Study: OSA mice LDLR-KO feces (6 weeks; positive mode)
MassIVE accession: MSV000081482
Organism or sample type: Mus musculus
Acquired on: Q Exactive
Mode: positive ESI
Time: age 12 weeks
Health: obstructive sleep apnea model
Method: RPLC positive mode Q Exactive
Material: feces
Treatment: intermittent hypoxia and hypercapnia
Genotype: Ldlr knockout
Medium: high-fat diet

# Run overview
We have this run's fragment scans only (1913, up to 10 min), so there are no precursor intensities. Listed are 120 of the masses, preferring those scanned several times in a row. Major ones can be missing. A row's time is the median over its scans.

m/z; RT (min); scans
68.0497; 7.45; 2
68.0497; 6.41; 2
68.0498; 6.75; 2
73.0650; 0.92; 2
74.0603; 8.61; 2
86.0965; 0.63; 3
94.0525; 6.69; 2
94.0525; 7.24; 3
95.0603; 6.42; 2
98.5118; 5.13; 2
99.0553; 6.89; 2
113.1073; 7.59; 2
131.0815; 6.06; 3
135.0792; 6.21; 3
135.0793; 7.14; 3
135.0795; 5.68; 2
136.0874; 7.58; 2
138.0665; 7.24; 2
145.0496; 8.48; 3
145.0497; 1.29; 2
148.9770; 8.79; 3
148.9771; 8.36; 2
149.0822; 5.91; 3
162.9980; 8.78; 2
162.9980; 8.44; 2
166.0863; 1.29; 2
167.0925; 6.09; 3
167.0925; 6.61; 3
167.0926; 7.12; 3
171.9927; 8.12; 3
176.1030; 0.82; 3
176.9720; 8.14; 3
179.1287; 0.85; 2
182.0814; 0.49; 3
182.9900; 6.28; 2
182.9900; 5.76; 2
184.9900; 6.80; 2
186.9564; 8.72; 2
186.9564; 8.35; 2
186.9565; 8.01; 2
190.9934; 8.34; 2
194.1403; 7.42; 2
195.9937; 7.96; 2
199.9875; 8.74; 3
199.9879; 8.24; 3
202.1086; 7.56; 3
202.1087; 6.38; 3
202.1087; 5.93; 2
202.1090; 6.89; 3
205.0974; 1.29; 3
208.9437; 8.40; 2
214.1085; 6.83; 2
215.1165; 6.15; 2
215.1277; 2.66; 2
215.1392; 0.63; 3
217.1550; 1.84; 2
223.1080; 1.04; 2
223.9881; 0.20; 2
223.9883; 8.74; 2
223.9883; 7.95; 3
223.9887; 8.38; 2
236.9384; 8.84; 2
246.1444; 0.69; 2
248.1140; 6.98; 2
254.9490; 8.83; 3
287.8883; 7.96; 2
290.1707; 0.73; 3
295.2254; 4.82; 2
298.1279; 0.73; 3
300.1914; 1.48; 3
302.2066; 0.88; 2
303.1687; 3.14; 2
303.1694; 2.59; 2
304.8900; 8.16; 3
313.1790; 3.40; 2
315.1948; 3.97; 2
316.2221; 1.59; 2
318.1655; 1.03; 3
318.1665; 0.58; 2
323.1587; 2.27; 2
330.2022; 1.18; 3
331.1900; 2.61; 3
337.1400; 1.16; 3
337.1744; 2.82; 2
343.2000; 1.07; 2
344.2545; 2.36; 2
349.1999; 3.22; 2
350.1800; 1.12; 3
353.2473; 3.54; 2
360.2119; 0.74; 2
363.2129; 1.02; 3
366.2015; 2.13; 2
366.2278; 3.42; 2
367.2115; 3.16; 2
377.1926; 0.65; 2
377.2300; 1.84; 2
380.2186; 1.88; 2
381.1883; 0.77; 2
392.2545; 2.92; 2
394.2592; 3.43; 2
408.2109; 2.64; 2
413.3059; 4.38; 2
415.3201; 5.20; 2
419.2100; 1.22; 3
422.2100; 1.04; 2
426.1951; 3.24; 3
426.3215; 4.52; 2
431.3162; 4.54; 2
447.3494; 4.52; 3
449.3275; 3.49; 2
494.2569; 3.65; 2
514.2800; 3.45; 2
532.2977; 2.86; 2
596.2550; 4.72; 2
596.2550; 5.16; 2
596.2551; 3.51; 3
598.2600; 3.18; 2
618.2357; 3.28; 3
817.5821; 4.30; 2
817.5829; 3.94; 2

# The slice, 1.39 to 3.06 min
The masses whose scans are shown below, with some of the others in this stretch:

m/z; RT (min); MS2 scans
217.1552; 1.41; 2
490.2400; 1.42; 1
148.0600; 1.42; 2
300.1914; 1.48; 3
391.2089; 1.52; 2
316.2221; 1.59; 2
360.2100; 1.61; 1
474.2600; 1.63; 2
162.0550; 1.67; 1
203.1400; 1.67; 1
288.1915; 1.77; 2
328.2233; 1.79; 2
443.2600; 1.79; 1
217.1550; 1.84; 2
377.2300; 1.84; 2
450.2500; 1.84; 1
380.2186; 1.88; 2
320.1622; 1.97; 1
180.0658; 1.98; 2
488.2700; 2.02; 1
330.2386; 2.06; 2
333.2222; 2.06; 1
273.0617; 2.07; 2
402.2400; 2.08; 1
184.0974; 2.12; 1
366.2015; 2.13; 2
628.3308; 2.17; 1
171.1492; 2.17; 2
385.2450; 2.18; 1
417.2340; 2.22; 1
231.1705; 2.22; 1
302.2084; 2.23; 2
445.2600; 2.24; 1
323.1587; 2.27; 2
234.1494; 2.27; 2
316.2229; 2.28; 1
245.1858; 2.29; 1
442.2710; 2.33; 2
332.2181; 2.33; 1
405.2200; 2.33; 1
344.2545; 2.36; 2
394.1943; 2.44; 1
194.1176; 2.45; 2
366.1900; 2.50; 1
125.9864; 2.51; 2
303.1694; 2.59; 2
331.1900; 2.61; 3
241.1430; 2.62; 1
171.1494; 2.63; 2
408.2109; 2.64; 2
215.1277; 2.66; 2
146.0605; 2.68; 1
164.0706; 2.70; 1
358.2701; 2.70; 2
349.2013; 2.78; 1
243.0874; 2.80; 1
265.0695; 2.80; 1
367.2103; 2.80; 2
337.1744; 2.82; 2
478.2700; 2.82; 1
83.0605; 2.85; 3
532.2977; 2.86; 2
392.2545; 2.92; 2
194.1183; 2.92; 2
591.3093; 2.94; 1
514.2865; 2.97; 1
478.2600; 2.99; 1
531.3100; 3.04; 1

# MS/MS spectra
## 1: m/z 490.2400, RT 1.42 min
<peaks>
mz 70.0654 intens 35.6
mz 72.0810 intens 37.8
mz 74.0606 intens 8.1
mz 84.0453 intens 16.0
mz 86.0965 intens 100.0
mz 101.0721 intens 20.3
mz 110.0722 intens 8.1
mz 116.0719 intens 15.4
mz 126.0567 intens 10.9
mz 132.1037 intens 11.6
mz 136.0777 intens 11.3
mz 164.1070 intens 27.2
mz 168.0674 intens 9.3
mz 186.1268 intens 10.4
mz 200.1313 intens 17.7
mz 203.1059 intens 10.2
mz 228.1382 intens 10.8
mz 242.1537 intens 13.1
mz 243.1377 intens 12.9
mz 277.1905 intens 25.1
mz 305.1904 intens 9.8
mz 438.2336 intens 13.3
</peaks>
By mass alone: 86.0965 C5H12N+, 84.0453 C4H6NO+, 74.0606 C3H8NO+, 72.0810 C4H10N+, 70.0654 C4H8N+. Possible markers: 86.0965 (leucine or isoleucine immonium), 84.0453 (glutamate or glutamine fragment), 70.0654 (proline immonium). Formula: undetermined. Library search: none.

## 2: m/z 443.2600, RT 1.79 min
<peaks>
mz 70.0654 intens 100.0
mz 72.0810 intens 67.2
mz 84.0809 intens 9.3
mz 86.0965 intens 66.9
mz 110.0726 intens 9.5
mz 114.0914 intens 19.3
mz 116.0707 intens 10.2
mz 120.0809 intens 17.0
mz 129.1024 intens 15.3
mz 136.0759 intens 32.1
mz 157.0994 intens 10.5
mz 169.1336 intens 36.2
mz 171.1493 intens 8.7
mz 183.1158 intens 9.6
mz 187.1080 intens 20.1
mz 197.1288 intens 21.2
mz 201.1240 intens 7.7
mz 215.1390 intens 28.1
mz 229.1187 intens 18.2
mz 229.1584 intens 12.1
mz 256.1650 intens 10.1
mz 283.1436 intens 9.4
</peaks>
By mass alone: 120.0809 C8H10N+, 116.0707 C5H10NO2+, 86.0965 C5H12N+, 84.0809 C5H10N+, 72.0810 C4H10N+, 70.0654 C4H8N+. Possible markers: 120.0809 (phenylalanine immonium), 86.0965 (leucine or isoleucine immonium), 70.0654 (proline immonium). Formula: undetermined. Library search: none.

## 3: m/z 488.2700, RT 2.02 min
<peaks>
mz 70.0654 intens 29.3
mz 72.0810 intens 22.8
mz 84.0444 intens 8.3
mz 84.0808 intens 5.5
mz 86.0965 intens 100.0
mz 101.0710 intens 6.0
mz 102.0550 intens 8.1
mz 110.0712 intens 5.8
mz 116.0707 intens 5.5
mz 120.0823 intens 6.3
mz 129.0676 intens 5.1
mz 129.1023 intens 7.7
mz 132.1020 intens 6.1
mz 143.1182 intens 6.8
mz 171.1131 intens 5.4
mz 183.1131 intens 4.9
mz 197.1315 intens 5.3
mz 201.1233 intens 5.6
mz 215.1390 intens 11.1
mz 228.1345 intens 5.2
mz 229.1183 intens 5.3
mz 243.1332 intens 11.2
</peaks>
C21H38N5O8+; most likely C21H37N5O8 as [M+H]+. No structure assigned.
Assigned peaks:
  70.0654 C4H8N+
  72.0810 C4H10N+
  84.0444 C4H6NO+
  84.0808 C5H10N+
  86.0965 C5H12N+
  101.0710 C4H9N2O+
  102.0550 C4H8NO2+
  110.0712 C5H8N3+
  116.0707 C5H10NO2+
  129.1023 C6H13N2O+
  132.1020 C6H14NO2+
  143.1182 C7H15N2O+
  171.1131 C8H15N2O2+
  183.1131 C9H15N2O2+
  197.1315 C15H17+
  201.1233 C9H17N2O3+
  215.1390 C10H19N2O3+
  228.1345 C10H18N3O3+
  229.1183 C10H17N2O4+
  243.1332 C11H19N2O4+

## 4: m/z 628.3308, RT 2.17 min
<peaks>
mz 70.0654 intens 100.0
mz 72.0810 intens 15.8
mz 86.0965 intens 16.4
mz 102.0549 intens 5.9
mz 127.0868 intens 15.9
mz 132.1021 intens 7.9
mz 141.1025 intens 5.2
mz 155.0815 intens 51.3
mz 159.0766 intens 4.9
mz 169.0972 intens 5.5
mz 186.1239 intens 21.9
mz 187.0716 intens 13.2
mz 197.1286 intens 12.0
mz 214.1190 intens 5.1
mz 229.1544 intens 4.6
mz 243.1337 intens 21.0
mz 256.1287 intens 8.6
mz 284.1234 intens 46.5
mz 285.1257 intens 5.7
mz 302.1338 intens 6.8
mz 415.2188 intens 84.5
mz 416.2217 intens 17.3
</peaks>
C27H46N7O10+; most likely C27H45N7O10 as [M+H]+. No structure assigned. Likely class: Carboxylic acids and derivatives.
Assigned peaks:
  70.0654 C4H8N+
  72.0810 C4H10N+
  86.0965 C5H12N+
  102.0549 C4H8NO2+
  127.0868 C6H11N2O+
  132.1021 C6H14NO2+
  141.1025 C7H13N2O+
  155.0815 C7H11N2O2+
  159.0766 C6H11N2O3+
  169.0972 C8H13N2O2+
  186.1239 C8H16N3O2+
  197.1286 C10H17N2O2+
  214.1190 C9H16N3O3+
  229.1544 C11H21N2O3+
  243.1337 C11H19N2O4+
  256.1287 C11H18N3O4+
  284.1234 C12H18N3O5+
  302.1338 C12H20N3O6+
  415.2188 C18H31N4O7+

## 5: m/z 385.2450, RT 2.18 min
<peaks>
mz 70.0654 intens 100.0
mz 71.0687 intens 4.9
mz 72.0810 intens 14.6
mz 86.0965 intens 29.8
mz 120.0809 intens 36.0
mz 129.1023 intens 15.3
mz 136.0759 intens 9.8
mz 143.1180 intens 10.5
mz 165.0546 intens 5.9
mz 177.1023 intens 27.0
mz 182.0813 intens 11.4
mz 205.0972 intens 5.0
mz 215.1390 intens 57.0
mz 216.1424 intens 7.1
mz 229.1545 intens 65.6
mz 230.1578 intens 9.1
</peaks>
C18H33N4O5+; most likely C18H32N4O5 as [M+H]+. No structure assigned.
Assigned peaks:
  70.0654 C4H8N+
  72.0810 C4H10N+
  86.0965 C5H12N+
  120.0809 C8H10N+
  129.1023 C6H13N2O+
  136.0759 C8H10NO+
  143.1180 C7H15N2O+
  165.0546 C9H9O3+
  177.1023 C10H13N2O+
  182.0813 C9H12NO3+
  205.0972 C11H13N2O2+
  215.1390 C10H19N2O3+
  229.1545 C11H21N2O3+

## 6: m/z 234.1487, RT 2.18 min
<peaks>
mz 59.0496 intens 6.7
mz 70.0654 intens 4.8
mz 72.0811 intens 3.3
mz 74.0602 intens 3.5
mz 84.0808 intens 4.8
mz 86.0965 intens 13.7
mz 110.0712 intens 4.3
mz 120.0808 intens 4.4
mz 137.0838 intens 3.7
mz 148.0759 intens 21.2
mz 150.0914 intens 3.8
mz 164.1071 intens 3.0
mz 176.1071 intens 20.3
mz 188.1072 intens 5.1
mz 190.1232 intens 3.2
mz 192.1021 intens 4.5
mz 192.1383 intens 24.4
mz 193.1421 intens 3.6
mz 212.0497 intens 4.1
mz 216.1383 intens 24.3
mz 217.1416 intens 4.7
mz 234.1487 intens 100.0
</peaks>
Ion formula C14H20NO2+; adduct and structure open.
Assigned peaks:
  59.0496 C3H7O+
  70.0654 C4H8N+
  72.0811 C4H10N+
  74.0602 C3H8NO+
  84.0808 C5H10N+
  86.0965 C5H12N+
  120.0808 C8H10N+
  137.0838 C8H11NO+•
  148.0759 C9H10NO+
  150.0914 C9H12NO+
  164.1071 C10H14NO+
  176.1071 C11H14NO+
  188.1072 C12H14NO+
  190.1232 C12H16NO+
  192.1021 C11H14NO2+
  192.1383 C12H18NO+
  216.1383 C14H18NO+
  234.1487 C14H20NO2+ (precursor)

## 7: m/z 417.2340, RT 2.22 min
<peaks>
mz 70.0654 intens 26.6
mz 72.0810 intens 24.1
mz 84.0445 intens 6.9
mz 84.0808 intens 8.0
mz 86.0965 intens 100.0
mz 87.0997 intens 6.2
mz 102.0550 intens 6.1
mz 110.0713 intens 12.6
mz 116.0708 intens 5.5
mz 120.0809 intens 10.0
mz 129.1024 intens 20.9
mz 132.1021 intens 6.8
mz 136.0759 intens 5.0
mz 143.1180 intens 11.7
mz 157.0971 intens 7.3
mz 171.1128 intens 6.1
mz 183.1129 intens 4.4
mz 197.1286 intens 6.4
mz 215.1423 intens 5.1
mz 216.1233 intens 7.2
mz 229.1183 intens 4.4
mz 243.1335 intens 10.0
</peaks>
C18H33N4O7+; most likely C18H32N4O7 as [M+H]+. No structure assigned.
Assigned peaks:
  70.0654 C4H8N+
  72.0810 C4H10N+
  84.0445 C4H6NO+
  84.0808 C5H10N+
  86.0965 C5H12N+
  102.0550 C4H8NO2+
  110.0713 C5H8N3+
  116.0708 C5H10NO2+
  120.0809 C8H10N+
  129.1024 C6H13N2O+
  132.1021 C6H14NO2+
  136.0759 C8H10NO+
  143.1180 C7H15N2O+
  157.0971 C7H13N2O2+
  171.1128 C8H15N2O2+
  183.1129 C9H15N2O2+
  197.1286 C10H17N2O2+
  215.1423 C15H19O+
  216.1233 C10H18NO4+
  229.1183 C10H17N2O4+
  243.1335 C11H19N2O4+

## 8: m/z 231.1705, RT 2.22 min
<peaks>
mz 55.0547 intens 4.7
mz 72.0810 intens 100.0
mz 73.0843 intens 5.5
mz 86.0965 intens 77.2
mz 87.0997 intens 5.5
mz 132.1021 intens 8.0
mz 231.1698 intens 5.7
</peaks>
Ion formula C11H23N2O3+; adduct and structure open.
Assigned peaks:
  55.0547 C4H7+
  72.0810 C4H10N+
  86.0965 C5H12N+
  132.1021 C6H14NO2+
  231.1698 C11H23N2O3+ (precursor)

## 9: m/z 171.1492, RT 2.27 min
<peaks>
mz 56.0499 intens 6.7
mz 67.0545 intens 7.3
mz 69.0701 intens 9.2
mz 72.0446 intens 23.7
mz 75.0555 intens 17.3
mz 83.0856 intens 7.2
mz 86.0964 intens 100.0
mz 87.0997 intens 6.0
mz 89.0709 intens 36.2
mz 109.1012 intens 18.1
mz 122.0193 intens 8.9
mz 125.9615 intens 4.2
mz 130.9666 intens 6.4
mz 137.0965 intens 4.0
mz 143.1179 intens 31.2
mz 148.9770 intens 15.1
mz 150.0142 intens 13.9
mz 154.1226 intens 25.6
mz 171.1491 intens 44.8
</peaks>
C9H19N2O+; most likely C9H18N2O as [M+H]+. No structure assigned.
Assigned peaks:
  56.0499 C3H6N+
  67.0545 C5H7+
  69.0701 C5H9+
  72.0446 C3H6NO+
  75.0555 C2H7N2O+
  83.0856 C6H11+
  86.0964 C5H12N+
  89.0709 C3H9N2O+
  109.1012 C8H13+
  143.1179 C7H15N2O+
  154.1226 C9H16NO+
  171.1491 C9H19N2O+ (precursor)

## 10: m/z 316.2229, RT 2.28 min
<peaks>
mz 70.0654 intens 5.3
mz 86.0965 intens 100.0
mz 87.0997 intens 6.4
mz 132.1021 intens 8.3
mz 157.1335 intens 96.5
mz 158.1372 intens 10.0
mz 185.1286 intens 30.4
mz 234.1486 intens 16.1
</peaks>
C15H30N3O4+; most likely C15H29N3O4 as [M+H]+. No structure assigned.
Candidates for C15H29N3O4 [M+H]+, with the chance of each:
  Ala-Ile-Ile, CCC(C)C(NC(=O)C(NC(=O)C(C)N)C(C)CC)C(=O)O: 0.08
  Ala-Ile-Leu, CCC(C)C(NC(=O)C(C)N)C(=O)NC(CC(C)C)C(=O)O: 0.06
  Ala-Leu-Ile, CCC(C)C(NC(=O)C(CC(C)C)NC(=O)C(C)N)C(=O)O: 0.05
  Ala-Leu-Leu, CC(C)CC(NC(=O)C(CC(C)C)NC(=O)C(C)N)C(=O)O: 0.03
  none of these: 0.78
Assigned peaks:
  70.0654 C4H8N+
  86.0965 C5H12N+
  132.1021 C6H14NO2+
  157.1335 C8H17N2O+
  185.1286 C9H17N2O2+
  234.1486 C14H20NO2+

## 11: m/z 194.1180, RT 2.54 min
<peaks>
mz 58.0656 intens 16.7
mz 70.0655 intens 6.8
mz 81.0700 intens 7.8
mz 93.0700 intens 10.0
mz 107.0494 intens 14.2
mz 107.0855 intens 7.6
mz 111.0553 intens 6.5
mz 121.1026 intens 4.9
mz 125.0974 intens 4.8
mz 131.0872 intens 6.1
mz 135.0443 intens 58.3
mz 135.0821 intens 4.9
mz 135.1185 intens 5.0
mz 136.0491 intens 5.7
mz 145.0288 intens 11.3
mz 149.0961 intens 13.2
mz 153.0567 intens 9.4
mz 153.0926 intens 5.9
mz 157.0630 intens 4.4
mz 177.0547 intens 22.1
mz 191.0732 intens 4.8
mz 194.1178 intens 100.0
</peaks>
C11H16NO2+; most likely C11H15NO2 as [M+H]+. No structure assigned.
Assigned peaks:
  58.0656 C3H8N+
  70.0655 C4H8N+
  81.0700 C6H9+
  93.0700 C7H9+
  107.0494 C7H7O+
  107.0855 C8H11+
  135.0443 C8H7O2+
  149.0961 C10H13O+
  194.1178 C11H16NO2+ (precursor)

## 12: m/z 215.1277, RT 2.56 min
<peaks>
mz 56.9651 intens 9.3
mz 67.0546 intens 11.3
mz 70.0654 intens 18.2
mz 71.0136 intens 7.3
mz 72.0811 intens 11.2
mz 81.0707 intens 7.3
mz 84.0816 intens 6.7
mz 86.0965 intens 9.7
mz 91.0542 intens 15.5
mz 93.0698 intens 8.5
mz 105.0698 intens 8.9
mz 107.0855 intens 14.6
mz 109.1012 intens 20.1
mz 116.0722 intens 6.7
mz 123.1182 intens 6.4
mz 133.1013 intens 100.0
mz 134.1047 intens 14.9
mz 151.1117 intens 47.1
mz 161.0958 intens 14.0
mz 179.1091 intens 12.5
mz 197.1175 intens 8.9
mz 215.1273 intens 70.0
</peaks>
Neutral losses: 3 H2O to 161.0958, CH2O2 + H2O to 151.1117. By mass alone: 109.1012 C8H13+, 107.0855 C8H11+, 93.0698 C7H9+, 86.0965 C5H12N+, 84.0816 C5H10N+, 81.0707 C6H9+, 72.0811 C4H10N+, 71.0136 C3H3O2+, 70.0654 C4H8N+, 67.0546 C5H7+. Possible markers: 70.0654 (proline immonium). Formula: undetermined. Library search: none.

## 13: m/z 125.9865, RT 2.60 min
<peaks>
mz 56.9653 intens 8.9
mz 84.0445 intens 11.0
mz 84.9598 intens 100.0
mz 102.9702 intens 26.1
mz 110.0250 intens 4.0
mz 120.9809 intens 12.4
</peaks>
Likely calcium adduct ion: CaC3H4NO2+.

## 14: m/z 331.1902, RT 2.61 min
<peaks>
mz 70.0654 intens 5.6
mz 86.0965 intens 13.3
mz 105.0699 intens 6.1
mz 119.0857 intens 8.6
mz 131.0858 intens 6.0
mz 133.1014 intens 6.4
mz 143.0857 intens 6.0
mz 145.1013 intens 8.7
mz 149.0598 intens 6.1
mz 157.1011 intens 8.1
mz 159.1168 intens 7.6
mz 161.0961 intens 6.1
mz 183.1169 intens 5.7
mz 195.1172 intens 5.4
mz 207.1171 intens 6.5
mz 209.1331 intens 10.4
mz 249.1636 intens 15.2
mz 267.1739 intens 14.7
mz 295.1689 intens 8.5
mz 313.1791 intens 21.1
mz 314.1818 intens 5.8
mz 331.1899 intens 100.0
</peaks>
Neutral losses: H2O to 313.1791, 2 H2O to 295.1689, CH2O2 + H2O to 267.1739. By mass alone: 159.1168 C12H15+, 157.1011 C12H13+, 145.1013 C11H13+, 143.0857 C11H11+, 133.1014 C10H13+, 131.0858 C10H11+, 119.0857 C9H11+, 105.0699 C8H9+, 86.0965 C5H12N+, 70.0654 C4H8N+. Possible markers: 86.0965 (leucine or isoleucine immonium), 70.0654 (proline immonium). Formula: undetermined. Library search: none.

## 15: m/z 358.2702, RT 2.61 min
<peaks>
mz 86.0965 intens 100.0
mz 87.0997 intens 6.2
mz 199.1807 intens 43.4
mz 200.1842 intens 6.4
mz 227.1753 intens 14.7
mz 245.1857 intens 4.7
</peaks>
C18H36N3O4+; most likely C18H35N3O4 as [M+H]+. No structure assigned.
Candidates for C18H35N3O4 [M+H]+, with the chance of each:
  Leu-leu-leu, CC(C)CC(N)C(=O)NC(CC(C)C)C(=O)NC(CC(C)C)C(=O)O: 0.15
  Ile-Ile-Ile, CCC(C)C(N)C(=O)NC(C(=O)NC(C(=O)O)C(C)CC)C(C)CC: 0.04
  none of these: 0.81
Assigned peaks:
  86.0965 C5H12N+
  199.1807 C11H23N2O+
  227.1753 C12H23N2O2+
  245.1857 C12H25N2O3+

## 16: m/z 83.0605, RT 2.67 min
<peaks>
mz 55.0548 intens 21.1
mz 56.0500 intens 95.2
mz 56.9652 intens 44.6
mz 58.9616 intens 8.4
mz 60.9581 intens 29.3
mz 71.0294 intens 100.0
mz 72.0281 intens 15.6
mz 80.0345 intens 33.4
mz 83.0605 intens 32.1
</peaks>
Ion formula C4H7N2+; adduct and structure open. This scan alone may not settle the call. Much of the strong signal is not assigned to this ion.

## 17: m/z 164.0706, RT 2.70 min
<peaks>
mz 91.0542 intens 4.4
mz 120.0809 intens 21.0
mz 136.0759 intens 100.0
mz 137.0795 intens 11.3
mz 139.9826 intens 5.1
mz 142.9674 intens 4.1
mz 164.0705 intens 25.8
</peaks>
Tentatively Tyrosine, NC(Cc1ccc(O)cc1)C(=O)O or a related isomer (C9H11NO3, [M+H-H2O]+).
Candidates for C9H11NO3 [M+H-H2O]+, with the chance of each:
  Tyrosine, NC(Cc1ccc(O)cc1)C(=O)O: 0.07
  3-Hydroxyphenylalanine, NC(Cc1cccc(O)c1)C(=O)O: 0.03
  none of these: 0.90
Assigned peaks:
  91.0542 C7H7+
  120.0809 C8H10N+
  136.0759 C8H10NO+
  164.0705 C9H10NO2+ (precursor)

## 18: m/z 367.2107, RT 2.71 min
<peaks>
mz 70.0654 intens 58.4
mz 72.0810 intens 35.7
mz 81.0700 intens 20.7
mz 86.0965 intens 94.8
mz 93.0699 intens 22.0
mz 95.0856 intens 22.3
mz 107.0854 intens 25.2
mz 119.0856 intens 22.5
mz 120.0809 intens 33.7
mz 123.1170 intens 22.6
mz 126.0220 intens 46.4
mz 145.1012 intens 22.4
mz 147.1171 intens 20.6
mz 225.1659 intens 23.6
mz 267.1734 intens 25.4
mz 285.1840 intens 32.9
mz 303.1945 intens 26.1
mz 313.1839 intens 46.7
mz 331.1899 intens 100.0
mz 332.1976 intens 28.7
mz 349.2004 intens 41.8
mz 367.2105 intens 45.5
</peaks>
Neutral losses: H2O to 349.2004, 2 H2O to 331.1899, CH2O2 + H2O to 303.1945. By mass alone: 147.1171 C11H15+, 145.1012 C11H13+, 123.1170 C9H15+, 120.0809 C8H10N+, 119.0856 C9H11+, 107.0854 C8H11+, 95.0856 C7H11+, 93.0699 C7H9+, 86.0965 C5H12N+, 81.0700 C6H9+, 72.0810 C4H10N+, 70.0654 C4H8N+. Possible markers: 120.0809 (phenylalanine immonium), 86.0965 (leucine or isoleucine immonium), 70.0654 (proline immonium). Formula candidates: C21H27N4O2+, score 0.24. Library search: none.

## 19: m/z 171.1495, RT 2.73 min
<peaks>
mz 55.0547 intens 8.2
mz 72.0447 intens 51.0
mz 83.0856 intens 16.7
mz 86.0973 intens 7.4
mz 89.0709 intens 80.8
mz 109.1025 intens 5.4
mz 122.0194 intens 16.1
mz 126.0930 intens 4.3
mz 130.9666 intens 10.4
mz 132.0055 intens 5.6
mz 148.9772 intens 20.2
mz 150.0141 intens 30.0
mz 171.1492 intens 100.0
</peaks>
Tentatively 3-Cyclohexyl-1,1-dimethylurea, CN(C)C(=O)NC1CCCCC1 (C9H18N2O, [M+H]+).
Candidates for C9H18N2O [M+H]+, with the chance of each:
  3-Cyclohexyl-1,1-dimethylurea, CN(C)C(=O)NC1CCCCC1: 0.62
  none of these: 0.38
Assigned peaks:
  55.0547 C4H7+
  72.0447 C3H6NO+
  83.0856 C6H11+
  86.0973 C5H12N+
  89.0709 C3H9N2O+
  171.1492 C9H19N2O+ (precursor)

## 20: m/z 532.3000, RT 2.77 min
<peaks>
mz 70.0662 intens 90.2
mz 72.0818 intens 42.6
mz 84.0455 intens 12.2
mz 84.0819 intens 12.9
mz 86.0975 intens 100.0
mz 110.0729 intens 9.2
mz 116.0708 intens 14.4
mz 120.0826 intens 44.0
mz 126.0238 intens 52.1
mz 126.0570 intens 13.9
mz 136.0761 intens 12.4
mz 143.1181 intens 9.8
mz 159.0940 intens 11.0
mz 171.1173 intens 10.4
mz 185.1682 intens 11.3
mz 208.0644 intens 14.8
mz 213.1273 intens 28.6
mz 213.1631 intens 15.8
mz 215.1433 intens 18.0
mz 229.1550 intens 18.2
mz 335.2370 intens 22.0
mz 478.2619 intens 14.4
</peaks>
By mass alone: 171.1173 C13H15+, 136.0761 C8H10NO+, 116.0708 C5H10NO2+, 86.0975 C5H12N+, 84.0819 C5H10N+, 84.0455 C4H6NO+, 72.0818 C4H10N+, 70.0662 C4H8N+. Possible markers: 86.0975 (leucine or isoleucine immonium), 70.0662 (proline immonium). Formula: undetermined. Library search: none.

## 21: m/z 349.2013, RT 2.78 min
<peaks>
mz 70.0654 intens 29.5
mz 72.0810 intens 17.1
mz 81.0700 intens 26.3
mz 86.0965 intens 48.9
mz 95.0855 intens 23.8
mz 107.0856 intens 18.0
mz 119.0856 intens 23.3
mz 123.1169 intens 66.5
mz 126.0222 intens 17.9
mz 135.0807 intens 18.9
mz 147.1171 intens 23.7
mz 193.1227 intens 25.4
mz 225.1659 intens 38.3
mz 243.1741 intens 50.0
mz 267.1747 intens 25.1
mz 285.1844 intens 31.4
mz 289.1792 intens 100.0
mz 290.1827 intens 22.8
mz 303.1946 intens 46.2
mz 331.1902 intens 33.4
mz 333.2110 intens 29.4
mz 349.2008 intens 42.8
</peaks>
Neutral losses: H2O to 331.1902, CH2O2 to 303.1946, C2H4O2 to 289.1792, CH2O2 + H2O to 285.1844. By mass alone: 147.1171 C11H15+, 123.1169 C9H15+, 119.0856 C9H11+, 107.0856 C8H11+, 95.0855 C7H11+, 86.0965 C5H12N+, 81.0700 C6H9+, 72.0810 C4H10N+, 70.0654 C4H8N+. Possible markers: 86.0965 (leucine or isoleucine immonium), 70.0654 (proline immonium). Formula: undetermined. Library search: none.

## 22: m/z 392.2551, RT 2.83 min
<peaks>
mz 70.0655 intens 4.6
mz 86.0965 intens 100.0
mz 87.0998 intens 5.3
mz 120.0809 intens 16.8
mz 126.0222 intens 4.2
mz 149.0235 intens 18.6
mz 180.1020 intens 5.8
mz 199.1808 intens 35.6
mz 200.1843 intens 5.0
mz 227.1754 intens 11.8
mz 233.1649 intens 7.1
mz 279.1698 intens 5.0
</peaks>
Tentatively Leu-Leu-Phe, CC(C)CC(N)C(=O)NC(CC(C)C)C(=O)NC(Cc1ccccc1)C(=O)O or a related isomer (C21H33N3O4, [M+H]+).
Candidates for C21H33N3O4 [M+H]+, with the chance of each:
  Leu-Leu-Phe, CC(C)CC(N)C(=O)NC(CC(C)C)C(=O)NC(Cc1ccccc1)C(=O)O: 0.23
  Leu-Ile-Phe, CCC(C)C(NC(=O)C(N)CC(C)C)C(=O)NC(Cc1ccccc1)C(=O)O: 0.10
  Ile-Leu-Phe, CCC(C)C(N)C(=O)NC(CC(C)C)C(=O)NC(Cc1ccccc1)C(=O)O: 0.06
  Ile-Ile-Phe, CCC(C)C(N)C(=O)NC(C(=O)NC(Cc1ccccc1)C(=O)O)C(C)CC: 0.06
  none of these: 0.55
Assigned peaks:
  70.0655 C4H8N+
  86.0965 C5H12N+
  120.0809 C8H10N+
  149.0235 C8H5O3+
  180.1020 C10H14NO2+
  199.1808 C11H23N2O+
  227.1754 C12H23N2O2+
  233.1649 C14H21N2O+
  279.1698 C15H23N2O3+

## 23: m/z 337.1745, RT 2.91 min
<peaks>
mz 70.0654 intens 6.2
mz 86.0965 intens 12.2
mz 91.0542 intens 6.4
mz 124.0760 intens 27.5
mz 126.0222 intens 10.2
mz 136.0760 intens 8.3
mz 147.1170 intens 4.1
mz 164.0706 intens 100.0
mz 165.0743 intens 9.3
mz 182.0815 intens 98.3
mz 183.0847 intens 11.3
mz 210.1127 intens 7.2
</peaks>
Ion formula probably C17H25N2O5+. Another ion of the same compound would help confirm this.
Assigned peaks:
  70.0654 C4H8N+
  86.0965 C5H12N+
  91.0542 C7H7+
  124.0760 C7H10NO+
  136.0760 C8H10NO+
  147.1170 C11H15+
  164.0706 C9H10NO2+
  182.0815 C9H12NO3+
  210.1127 C11H16NO3+

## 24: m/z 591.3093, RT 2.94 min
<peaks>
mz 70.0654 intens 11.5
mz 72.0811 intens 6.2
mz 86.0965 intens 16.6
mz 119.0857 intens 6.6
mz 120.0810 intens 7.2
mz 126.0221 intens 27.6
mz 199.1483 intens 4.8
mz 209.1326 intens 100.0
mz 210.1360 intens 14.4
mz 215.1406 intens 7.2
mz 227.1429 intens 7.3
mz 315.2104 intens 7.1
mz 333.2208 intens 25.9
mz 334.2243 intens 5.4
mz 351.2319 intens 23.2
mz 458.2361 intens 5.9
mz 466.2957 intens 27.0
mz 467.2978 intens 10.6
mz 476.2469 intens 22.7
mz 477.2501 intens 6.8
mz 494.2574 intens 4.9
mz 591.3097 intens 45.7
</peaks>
Ion formula C31H47N2O7S+; adduct and structure open. Likely class: Steroids and steroid derivatives.
Assigned peaks:
  70.0654 C4H8N+
  72.0811 C4H10N+
  86.0965 C5H12N+
  119.0857 C9H11+
  120.0810 C8H10N+
  126.0221 C2H8NO3S+
  199.1483 C15H19+
  227.1429 C16H19O+
  458.2361 C26H36NO4S+
  476.2469 C26H38NO5S+
  494.2574 C26H40NO6S+
  591.3097 C31H47N2O7S+ (precursor)

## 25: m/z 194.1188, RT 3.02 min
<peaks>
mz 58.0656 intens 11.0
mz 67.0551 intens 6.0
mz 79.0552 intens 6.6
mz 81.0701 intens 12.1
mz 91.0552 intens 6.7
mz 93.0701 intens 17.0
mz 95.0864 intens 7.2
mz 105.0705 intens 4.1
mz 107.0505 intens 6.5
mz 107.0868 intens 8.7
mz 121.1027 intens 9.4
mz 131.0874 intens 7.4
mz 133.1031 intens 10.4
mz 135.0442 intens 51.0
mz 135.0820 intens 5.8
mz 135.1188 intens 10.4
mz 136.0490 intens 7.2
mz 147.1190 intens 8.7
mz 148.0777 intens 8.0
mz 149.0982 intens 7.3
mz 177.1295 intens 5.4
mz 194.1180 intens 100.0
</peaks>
Ion formula probably C11H16NO2+. This scan alone may not settle the call.
Assigned peaks:
  58.0656 C3H8N+
  67.0551 C5H7+
  79.0552 C6H7+
  81.0701 C6H9+
  91.0552 C7H7+
  93.0701 C7H9+
  95.0864 C7H11+
  105.0705 C8H9+
  135.0442 C8H7O2+
  194.1180 C11H16NO2+ (precursor)

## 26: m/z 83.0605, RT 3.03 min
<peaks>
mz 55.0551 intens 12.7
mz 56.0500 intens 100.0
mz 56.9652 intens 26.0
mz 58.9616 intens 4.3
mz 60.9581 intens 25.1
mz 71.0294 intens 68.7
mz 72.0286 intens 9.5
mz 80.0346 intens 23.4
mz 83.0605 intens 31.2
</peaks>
Ion formula C4H7N2+; adduct and structure open. This scan alone may not settle the call.

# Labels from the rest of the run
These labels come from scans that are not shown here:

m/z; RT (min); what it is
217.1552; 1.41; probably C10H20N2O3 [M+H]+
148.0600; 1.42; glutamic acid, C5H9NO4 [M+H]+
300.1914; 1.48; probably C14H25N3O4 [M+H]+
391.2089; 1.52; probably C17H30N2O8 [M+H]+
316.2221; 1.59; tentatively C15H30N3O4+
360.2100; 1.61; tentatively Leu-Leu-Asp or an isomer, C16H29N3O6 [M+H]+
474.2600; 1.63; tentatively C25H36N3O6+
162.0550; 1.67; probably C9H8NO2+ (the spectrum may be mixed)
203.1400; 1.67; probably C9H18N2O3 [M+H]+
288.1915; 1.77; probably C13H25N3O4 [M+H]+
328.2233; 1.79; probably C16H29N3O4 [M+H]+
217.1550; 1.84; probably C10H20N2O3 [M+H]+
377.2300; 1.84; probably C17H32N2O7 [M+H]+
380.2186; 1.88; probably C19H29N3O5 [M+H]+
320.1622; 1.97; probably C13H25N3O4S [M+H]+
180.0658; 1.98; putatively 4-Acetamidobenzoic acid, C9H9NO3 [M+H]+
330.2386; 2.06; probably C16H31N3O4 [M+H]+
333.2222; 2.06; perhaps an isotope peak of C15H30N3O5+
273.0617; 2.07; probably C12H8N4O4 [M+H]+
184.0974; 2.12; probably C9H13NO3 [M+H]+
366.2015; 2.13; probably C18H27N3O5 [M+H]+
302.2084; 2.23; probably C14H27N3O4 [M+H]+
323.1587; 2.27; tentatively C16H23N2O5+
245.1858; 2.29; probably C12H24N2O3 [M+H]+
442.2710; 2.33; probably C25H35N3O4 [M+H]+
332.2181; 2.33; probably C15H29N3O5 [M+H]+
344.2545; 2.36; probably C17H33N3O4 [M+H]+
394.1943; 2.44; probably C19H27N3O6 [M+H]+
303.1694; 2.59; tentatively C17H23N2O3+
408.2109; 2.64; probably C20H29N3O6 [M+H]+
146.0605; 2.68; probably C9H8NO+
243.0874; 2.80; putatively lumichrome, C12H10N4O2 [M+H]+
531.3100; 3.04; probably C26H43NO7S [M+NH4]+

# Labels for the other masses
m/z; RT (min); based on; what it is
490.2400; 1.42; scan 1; unknown
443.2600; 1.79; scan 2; unknown
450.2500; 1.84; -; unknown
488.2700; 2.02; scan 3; probably C21H37N5O8 [M+H]+
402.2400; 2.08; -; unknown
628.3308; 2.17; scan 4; probably C27H45N7O10 [M+H]+
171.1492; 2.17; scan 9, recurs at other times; probably C9H18N2O [M+H]+ (perhaps background, or a peak's tail)
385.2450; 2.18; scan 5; probably C18H32N4O5 [M+H]+
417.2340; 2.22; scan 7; probably C18H32N4O7 [M+H]+
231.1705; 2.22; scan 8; C11H23N2O3+
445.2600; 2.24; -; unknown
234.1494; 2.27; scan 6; C14H20NO2+
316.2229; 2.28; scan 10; probably C15H29N3O4 [M+H]+
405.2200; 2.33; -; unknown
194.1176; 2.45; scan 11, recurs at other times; probably C11H15NO2 [M+H]+ (perhaps background, or a peak's tail)
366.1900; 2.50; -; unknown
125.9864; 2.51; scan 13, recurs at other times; probably a calcium adduct ion (perhaps background, or a peak's tail)
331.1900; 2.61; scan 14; unknown
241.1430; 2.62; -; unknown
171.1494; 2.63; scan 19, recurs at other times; tentatively 3-Cyclohexyl-1,1-dimethylurea, C9H18N2O [M+H]+ (perhaps background, or a peak's tail)
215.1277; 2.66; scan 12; unknown
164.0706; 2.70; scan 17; tentatively Tyrosine or an isomer, C9H11NO3 [M+H-H2O]+
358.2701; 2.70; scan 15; probably C18H35N3O4 [M+H]+
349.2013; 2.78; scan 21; unknown
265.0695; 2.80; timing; probably [M+Na]+ of the molecule that gives 243.0874 (putatively lumichrome)
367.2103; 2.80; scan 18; unknown
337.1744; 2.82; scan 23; tentatively C17H25N2O5+
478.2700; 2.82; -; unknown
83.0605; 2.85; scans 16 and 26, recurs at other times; probably C4H7N2+ (the spectrum may be mixed) (perhaps background, or a peak's tail)
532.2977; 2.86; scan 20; unknown
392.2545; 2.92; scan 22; tentatively Leu-Leu-Phe or an isomer, C21H33N3O4 [M+H]+
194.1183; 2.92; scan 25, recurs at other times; tentatively C11H16NO2+ (perhaps background, or a peak's tail)
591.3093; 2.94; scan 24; C31H47N2O7S+
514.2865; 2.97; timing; probably [M+H]+ of the molecule that gives 531.3100 (C26H43NO7S)
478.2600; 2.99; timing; probably [M+H-2H2O]+ of the molecule that gives 531.3100 (C26H43NO7S)

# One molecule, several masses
- At 2.80 min, 2 masses probably come from one molecule, putatively lumichrome (C12H10N4O2): 243.0874 [M+H]+ and 265.0695 [M+Na]+.
- At 3.04 min, 3 masses probably come from one molecule, C26H43NO7S: 531.3100 [M+NH4]+, 514.2865 [M+H]+ and 478.2600 [M+H-2H2O]+.